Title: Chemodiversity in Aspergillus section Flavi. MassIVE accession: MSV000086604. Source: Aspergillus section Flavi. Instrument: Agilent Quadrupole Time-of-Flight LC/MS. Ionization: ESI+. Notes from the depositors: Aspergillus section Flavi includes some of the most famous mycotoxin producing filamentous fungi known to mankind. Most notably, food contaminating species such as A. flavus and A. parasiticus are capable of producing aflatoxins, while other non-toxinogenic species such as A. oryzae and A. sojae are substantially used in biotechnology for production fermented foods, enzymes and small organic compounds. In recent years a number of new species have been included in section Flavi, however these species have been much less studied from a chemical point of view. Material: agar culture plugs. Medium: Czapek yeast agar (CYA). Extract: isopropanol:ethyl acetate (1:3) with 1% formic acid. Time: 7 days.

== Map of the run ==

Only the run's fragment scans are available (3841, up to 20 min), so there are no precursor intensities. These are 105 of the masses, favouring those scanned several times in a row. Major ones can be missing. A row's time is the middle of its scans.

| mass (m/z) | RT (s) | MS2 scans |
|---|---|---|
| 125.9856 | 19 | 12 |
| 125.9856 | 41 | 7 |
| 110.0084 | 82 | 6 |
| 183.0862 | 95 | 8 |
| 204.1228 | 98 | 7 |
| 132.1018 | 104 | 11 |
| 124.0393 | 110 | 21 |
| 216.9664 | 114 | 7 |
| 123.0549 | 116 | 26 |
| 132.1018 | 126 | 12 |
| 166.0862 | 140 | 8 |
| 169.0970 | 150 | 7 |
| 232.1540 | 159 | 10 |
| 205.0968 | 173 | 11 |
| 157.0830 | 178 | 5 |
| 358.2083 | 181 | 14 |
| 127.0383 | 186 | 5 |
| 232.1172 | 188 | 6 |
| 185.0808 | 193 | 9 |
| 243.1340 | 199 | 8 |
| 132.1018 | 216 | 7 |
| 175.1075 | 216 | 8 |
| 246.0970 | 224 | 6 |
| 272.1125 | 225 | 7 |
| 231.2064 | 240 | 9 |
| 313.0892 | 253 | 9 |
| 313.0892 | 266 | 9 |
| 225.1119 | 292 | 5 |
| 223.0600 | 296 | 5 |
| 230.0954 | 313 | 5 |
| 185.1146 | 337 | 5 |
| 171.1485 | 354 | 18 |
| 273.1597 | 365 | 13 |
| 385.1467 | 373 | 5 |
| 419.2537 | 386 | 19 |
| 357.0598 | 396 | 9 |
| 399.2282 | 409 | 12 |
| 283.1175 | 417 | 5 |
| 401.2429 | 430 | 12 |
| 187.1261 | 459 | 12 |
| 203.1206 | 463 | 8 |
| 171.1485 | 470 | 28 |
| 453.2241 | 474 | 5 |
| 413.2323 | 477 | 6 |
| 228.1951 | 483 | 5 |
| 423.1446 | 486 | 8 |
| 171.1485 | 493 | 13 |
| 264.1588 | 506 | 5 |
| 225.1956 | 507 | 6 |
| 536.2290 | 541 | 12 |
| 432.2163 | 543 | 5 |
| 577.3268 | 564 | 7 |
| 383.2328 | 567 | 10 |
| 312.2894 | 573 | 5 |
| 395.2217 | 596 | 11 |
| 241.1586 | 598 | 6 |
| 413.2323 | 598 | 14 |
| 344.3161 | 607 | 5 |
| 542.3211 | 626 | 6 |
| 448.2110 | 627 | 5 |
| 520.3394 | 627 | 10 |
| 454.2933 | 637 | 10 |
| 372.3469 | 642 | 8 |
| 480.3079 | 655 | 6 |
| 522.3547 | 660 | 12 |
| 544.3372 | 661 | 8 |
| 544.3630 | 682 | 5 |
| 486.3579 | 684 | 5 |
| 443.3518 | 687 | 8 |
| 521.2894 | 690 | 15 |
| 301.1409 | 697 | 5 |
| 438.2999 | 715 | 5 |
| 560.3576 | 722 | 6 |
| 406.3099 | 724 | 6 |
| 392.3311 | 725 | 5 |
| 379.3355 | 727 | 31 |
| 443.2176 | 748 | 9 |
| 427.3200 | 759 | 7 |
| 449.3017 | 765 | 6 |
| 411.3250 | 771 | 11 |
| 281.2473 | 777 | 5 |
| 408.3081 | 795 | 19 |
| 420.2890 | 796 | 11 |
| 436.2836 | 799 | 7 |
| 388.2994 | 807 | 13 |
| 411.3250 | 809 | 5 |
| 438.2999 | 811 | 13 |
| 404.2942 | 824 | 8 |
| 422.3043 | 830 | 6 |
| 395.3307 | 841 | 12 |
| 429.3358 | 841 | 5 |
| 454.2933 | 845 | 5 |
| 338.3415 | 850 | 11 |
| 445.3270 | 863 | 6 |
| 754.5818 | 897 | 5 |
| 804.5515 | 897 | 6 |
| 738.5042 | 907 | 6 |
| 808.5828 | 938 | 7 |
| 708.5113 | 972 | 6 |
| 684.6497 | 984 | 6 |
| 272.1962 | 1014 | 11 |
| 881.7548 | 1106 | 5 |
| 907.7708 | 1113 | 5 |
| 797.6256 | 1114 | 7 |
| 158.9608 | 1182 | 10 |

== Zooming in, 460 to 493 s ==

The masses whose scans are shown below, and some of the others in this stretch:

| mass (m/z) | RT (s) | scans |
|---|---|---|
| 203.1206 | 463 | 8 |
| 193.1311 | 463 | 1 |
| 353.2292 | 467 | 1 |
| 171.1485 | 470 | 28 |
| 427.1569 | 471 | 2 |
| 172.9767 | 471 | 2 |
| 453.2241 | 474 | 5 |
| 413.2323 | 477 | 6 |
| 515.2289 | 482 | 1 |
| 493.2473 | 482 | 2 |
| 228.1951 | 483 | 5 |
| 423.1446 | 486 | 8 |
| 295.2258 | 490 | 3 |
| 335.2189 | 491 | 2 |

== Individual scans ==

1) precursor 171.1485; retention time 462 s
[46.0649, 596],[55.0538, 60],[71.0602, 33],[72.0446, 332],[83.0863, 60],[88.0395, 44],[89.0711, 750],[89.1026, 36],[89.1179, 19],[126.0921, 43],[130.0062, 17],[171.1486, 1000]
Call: Likely 3-Cyclohexyl-1,1-dimethylurea, CN(C)C(=O)NC1CCCCC1 (C9H18N2O, [M+H]+). Class: Organic carbonic acids and derivatives.
Structure candidates for C9H18N2O [M+H]+, most likely first: 3-Cyclohexyl-1,1-dimethylurea, CN(C)C(=O)NC1CCCCC1: 0.73 | other: 0.27
Peak assignments: 46.0649 C2H8N+ | 55.0538 C4H7+ | 71.0602 C3H7N2+ | 72.0446 C3H6NO+ loss of C6H13N | 83.0863 C6H11+ loss of C3H8N2O | 89.0711 C3H9N2O+ loss of C6H10 | 126.0921 C7H12NO+ loss of C2H7N | 171.1486 precursor

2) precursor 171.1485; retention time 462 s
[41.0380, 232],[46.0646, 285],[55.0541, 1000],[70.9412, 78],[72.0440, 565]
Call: Ion C9H19N2O+, likely [M+H]+ of C9H18N2O; structure open. Class: Organic carbonic acids and derivatives.
Structure candidates for C9H18N2O [M+H]+, most likely first: 3-Cyclohexyl-1,1-dimethylurea, CN(C)C(=O)NC1CCCCC1: 0.28 | other: 0.72
Peak assignments: 41.0380 C3H5+ | 46.0646 C2H8N+ | 55.0541 C4H7+ | 72.0440 C3H6NO+ loss of C6H13N

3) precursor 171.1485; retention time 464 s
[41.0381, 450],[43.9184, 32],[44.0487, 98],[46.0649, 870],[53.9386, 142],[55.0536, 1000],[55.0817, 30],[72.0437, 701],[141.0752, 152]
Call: Ion C9H19N2O+, likely [M+H]+ of C9H18N2O; structure open.
Structure candidates for C9H18N2O [M+H]+, most likely first: 3-Cyclohexyl-1,1-dimethylurea, CN(C)C(=O)NC1CCCCC1: 0.28 | other: 0.72
Peak assignments: 41.0381 C3H5+ | 44.0487 C2H6N+ | 46.0649 C2H8N+ | 55.0536 C4H7+ | 72.0437 C3H6NO+ loss of C6H13N

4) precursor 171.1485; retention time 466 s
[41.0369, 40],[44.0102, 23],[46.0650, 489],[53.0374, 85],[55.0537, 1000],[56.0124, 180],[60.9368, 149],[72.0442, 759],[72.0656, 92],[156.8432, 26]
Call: Ion C9H19N2O+, likely [M+H]+ of C9H18N2O; structure open.
Structure candidates for C9H18N2O [M+H]+, most likely first: 3-Cyclohexyl-1,1-dimethylurea, CN(C)C(=O)NC1CCCCC1: 0.28 | other: 0.72
Peak assignments: 46.0650 C2H8N+ | 55.0537 C4H7+ | 56.0124 C2H2NO+ | 72.0442 C3H6NO+ loss of C6H13N

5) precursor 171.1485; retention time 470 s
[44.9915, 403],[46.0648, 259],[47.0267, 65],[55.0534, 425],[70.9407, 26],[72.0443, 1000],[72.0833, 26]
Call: Ion C9H19N2O+, likely [M+H]+ of C9H18N2O; structure open.
Structure candidates for C9H18N2O [M+H]+, most likely first: 3-Cyclohexyl-1,1-dimethylurea, CN(C)C(=O)NC1CCCCC1: 0.28 | other: 0.72
Peak assignments: 46.0648 C2H8N+ | 55.0534 C4H7+ | 72.0443 C3H6NO+ loss of C6H13N

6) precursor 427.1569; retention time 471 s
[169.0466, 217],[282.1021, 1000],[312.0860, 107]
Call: Ion formula C18H28NaO10+; adduct and structure open. This scan alone may not settle the call. Some main peaks are unassigned, so the spectrum may be mixed.

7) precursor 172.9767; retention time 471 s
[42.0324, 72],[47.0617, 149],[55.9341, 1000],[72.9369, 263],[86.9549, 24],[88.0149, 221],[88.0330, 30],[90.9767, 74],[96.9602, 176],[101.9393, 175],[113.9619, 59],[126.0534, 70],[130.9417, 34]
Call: Likely inorganic or metal-containing ion.

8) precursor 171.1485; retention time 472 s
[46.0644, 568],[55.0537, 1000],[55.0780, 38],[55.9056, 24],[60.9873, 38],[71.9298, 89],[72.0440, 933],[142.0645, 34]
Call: Ion C9H19N2O+, likely [M+H]+ of C9H18N2O; structure open.
Structure candidates for C9H18N2O [M+H]+, most likely first: 3-Cyclohexyl-1,1-dimethylurea, CN(C)C(=O)NC1CCCCC1: 0.28 | other: 0.72
Peak assignments: 46.0644 C2H8N+ | 55.0537 C4H7+ | 72.0440 C3H6NO+ loss of C6H13N

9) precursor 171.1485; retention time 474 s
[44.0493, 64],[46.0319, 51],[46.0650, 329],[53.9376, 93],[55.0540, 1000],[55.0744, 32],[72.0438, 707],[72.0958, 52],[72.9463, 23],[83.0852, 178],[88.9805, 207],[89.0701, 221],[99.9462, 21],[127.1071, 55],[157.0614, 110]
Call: Ion C9H19N2O+, likely [M+H]+ of C9H18N2O; structure open. Class: Organic carbonic acids and derivatives.
Structure candidates for C9H18N2O [M+H]+, most likely first: 3-Cyclohexyl-1,1-dimethylurea, CN(C)C(=O)NC1CCCCC1: 0.18 | other: 0.82
Peak assignments: 44.0493 C2H6N+ | 46.0650 C2H8N+ | 55.0540 C4H7+ | 72.0438 C3H6NO+ loss of C6H13N | 83.0852 C6H11+ loss of C3H8N2O | 89.0701 C3H9N2O+ loss of C6H10

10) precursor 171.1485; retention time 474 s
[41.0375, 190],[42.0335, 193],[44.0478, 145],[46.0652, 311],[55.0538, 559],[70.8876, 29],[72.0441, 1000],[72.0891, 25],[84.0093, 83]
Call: Ion C9H19N2O+, likely [M+H]+ of C9H18N2O; structure open.
Structure candidates for C9H18N2O [M+H]+, most likely first: 3-Cyclohexyl-1,1-dimethylurea, CN(C)C(=O)NC1CCCCC1: 0.28 | other: 0.72
Peak assignments: 41.0375 C3H5+ | 42.0335 C2H4N+ | 46.0652 C2H8N+ | 55.0538 C4H7+ | 72.0441 C3H6NO+ loss of C6H13N

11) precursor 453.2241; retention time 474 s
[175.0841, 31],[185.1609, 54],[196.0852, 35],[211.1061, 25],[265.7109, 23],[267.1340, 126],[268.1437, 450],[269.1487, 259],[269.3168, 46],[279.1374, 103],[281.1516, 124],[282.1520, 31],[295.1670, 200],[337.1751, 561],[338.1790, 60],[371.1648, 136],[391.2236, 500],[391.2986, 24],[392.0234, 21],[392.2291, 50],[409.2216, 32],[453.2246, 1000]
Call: Best ion formula, uncertain: C22H38KO7+. This ion alone may not settle the call.
Peak assignments: 281.1516 C14H26KO3+ | 295.1670 C15H28KO3+ | 391.2236 C21H36KO4+ loss of CH2O3 | 453.2246 precursor

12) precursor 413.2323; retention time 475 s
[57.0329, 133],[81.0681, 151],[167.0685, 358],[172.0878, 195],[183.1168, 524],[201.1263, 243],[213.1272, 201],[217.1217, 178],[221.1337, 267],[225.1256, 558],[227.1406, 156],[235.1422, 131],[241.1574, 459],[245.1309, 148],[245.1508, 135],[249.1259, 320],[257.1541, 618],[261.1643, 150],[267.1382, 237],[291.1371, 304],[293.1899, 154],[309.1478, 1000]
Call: Ion formula C25H33O5+; adduct and structure open.
Peak assignments: 57.0329 C3H5O+ | 172.0878 C12H12O+• | 183.1168 C14H15+ | 201.1263 C14H17O+ | 213.1272 C15H17O+ | 217.1217 C14H17O2+ | 241.1574 C17H21O+ | 249.1259 C18H17O+ | 257.1541 C17H21O2+ | 261.1643 C20H21+ | 267.1382 C18H19O2+ | 293.1899 C21H25O+ | 309.1478 C20H21O3+

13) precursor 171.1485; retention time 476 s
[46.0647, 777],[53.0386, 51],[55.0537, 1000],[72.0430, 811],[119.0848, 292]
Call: Ion C9H19N2O+, likely [M+H]+ of C9H18N2O; structure open. Class: Organic carbonic acids and derivatives.
Structure candidates for C9H18N2O [M+H]+, most likely first: 3-Cyclohexyl-1,1-dimethylurea, CN(C)C(=O)NC1CCCCC1: 0.28 | other: 0.72
Peak assignments: 46.0647 C2H8N+ | 53.0386 C4H5+ | 55.0537 C4H7+

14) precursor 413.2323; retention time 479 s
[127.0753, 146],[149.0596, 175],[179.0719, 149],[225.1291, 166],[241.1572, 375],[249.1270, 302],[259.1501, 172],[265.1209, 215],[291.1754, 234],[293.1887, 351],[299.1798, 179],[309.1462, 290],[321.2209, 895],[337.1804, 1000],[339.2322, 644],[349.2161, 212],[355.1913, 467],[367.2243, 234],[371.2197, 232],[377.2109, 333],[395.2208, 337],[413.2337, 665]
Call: Ion formula C25H33O5+; adduct and structure open.
Peak assignments: 127.0753 C7H11O2+ | 149.0596 C9H9O2+ | 249.1270 C18H17O+ | 265.1209 C18H17O2+ | 293.1887 C21H25O+ | 299.1798 C23H23+ | 321.2209 C23H29O+ loss of C2H4O4 | 337.1804 C22H25O3+ loss of C3H8O2 | 339.2322 C23H31O2+ loss of C2H2O3 | 349.2161 C24H29O2+ loss of CH2O2 + H2O | 371.2197 C23H31O4+ loss of C2H2O | 377.2109 C25H29O3+ loss of 2 H2O | 395.2208 C25H31O4+ loss of H2O | 413.2337 precursor

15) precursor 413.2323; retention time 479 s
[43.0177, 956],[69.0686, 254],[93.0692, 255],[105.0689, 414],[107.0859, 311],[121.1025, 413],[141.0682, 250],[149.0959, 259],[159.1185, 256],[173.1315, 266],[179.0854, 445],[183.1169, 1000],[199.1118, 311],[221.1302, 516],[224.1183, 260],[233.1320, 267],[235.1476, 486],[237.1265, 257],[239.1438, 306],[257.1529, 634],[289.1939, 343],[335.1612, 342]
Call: Best ion formula, uncertain: C25H33O5+.
Peak assignments: 43.0177 C2H3O+ | 93.0692 C7H9+ | 105.0689 C8H9+ | 107.0859 C8H11+ | 149.0959 C10H13O+ | 173.1315 C13H17+ | 179.0854 C14H11+ | 183.1169 C14H15+ | 199.1118 C14H15O+ | 224.1183 C16H16O+• | 233.1320 C18H17+ | 235.1476 C18H19+ | 237.1265 C17H17O+ | 257.1529 C17H21O2+ | 289.1939 C22H25+

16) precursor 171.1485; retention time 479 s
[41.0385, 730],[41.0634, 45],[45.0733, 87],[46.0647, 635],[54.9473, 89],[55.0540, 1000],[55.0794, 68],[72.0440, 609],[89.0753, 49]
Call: Ion C9H19N2O+, likely [M+H]+ of C9H18N2O; structure open.
Structure candidates for C9H18N2O [M+H]+, most likely first: 3-Cyclohexyl-1,1-dimethylurea, CN(C)C(=O)NC1CCCCC1: 0.28 | other: 0.72
Peak assignments: 41.0385 C3H5+ | 46.0647 C2H8N+ | 55.0540 C4H7+ | 72.0440 C3H6NO+ loss of C6H13N

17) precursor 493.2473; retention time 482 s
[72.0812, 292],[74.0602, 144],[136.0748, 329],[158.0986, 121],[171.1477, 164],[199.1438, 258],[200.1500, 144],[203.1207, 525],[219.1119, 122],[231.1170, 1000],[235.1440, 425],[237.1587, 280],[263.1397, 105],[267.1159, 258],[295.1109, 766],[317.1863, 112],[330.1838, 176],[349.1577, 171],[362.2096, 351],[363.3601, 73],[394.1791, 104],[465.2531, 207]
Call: Ion C24H37N4O5S+, likely [M+H]+ of C24H36N4O5S; structure open. Class: Carboxylic acids and derivatives.
Peak assignments: 72.0812 C4H10N+ | 74.0602 C3H8NO+ | 136.0748 C8H10NO+ | 158.0986 C8H16NS+ | 199.1438 C10H19N2O2+ | 203.1207 C9H19N2OS+ | 219.1119 C12H15N2O2+ | 231.1170 C18H15+ | 235.1440 C13H19N2O2+ | 237.1587 C13H21N2O2+ | 295.1109 C14H19N2O3S+ | 317.1863 C18H25N2O3+ | 349.1577 C18H25N2O3S+ | 362.2096 C16H32N3O4S+ | 394.1791 C19H28N3O4S+ loss of C5H9NO | 465.2531 C23H37N4O4S+ loss of CO

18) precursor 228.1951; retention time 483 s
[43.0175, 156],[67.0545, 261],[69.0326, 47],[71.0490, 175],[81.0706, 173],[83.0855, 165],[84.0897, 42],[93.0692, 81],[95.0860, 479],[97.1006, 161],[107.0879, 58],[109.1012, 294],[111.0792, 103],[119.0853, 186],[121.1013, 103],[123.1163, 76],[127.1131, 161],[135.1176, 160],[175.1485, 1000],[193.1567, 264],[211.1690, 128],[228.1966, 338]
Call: Ion formula C13H26NO2+; adduct and structure open.
Peak assignments: 43.0175 C2H3O+ | 67.0545 C5H7+ | 69.0326 C4H5O+ | 71.0490 C4H7O+ | 81.0706 C6H9+ | 83.0855 C6H11+ | 93.0692 C7H9+ | 95.0860 C7H11+ | 97.1006 C7H13+ | 109.1012 C8H13+ | 111.0792 C7H11O+ | 119.0853 C9H11+ | 121.1013 C9H13+ | 123.1163 C9H15+ | 175.1485 C13H19+ loss of 2 H2O + NH3 | 211.1690 C13H23O2+ loss of NH3 | 228.1966 precursor

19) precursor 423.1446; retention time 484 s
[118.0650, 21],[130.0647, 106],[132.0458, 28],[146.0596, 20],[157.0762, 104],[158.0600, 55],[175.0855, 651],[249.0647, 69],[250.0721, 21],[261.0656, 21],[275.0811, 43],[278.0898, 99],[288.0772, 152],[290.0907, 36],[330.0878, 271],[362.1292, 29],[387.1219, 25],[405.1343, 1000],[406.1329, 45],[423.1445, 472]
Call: Ion C25H19N4O3+, likely [M+H]+ of C25H18N4O3; structure open.
Structure candidates for C25H18N4O3 [M+H]+, most likely first: Asperlicin E, O=C1c2ccccc2-n2c(nc3ccccc3c2=O)C2CC3(O)c4ccccc4NC3N12: 0.44 | O=C1NC(CC23OC2Nc2ccccc23)c2nc3ccccc3c(=O)n2-c2ccccc21: 0.12 | other: 0.44
Peak assignments: 130.0647 C9H8N+ | 157.0762 C10H9N2+ | 158.0600 C10H8NO+ | 175.0855 C10H11N2O+ | 249.0647 C15H9N2O2+ | 275.0811 C17H11N2O2+ | 288.0772 C17H10N3O2+ | 330.0878 C19H12N3O3+ loss of C6H7N | 405.1343 C25H17N4O2+ loss of H2O | 423.1445 precursor

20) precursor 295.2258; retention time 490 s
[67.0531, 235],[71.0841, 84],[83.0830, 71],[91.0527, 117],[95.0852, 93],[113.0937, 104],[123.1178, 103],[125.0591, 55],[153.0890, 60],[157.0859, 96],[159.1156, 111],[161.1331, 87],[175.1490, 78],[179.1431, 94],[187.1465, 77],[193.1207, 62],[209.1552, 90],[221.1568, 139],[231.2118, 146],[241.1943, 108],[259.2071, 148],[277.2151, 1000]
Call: Ion formula C18H31O3+; adduct and structure open.
Peak assignments: 67.0531 C5H7+ | 95.0852 C7H11+ | 125.0591 C7H9O2+ | 157.0859 C8H13O3+ | 159.1156 C12H15+ | 161.1331 C12H17+ | 179.1431 C12H19O+ | 241.1943 C18H25+ loss of 3 H2O | 277.2151 C18H29O2+ loss of H2O

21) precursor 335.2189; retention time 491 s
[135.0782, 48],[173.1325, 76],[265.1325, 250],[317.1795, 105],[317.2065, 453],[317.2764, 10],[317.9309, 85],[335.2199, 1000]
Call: Best ion formula, uncertain: C18H32NaO4+. This scan alone may not settle the call.

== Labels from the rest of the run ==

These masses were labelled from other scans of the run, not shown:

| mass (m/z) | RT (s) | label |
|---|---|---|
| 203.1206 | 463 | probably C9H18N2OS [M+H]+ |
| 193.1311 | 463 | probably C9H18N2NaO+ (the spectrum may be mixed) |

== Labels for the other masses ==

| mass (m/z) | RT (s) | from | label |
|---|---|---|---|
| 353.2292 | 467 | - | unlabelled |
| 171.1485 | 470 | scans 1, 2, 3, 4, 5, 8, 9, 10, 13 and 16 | likely 3-Cyclohexyl-1,1-dimethylurea, C9H18N2O [M+H]+ |
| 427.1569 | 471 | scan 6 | probably C18H28NaO10+ (the spectrum may be mixed) |
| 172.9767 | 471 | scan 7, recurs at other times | probably an inorganic or metal-containing ion (perhaps background, or a peak's tail) |
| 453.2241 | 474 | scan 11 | tentatively C22H38KO7+ |
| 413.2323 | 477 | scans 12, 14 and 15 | C25H33O5+ |
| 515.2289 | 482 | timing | probably [M+Na]+ of the molecule that gives 493.2473 (C24H36N4O5S) |
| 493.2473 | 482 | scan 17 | probably C24H36N4O5S [M+H]+ |
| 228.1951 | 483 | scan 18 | C13H26NO2+ |
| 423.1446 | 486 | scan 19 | probably C25H18N4O3 [M+H]+ |
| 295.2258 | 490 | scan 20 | C18H31O3+ |
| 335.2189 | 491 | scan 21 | tentatively C18H32NaO4+ |

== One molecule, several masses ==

- At 482 s, 2 masses probably come from one molecule, C24H36N4O5S: 493.2473 [M+H]+ and 515.2289 [M+Na]+.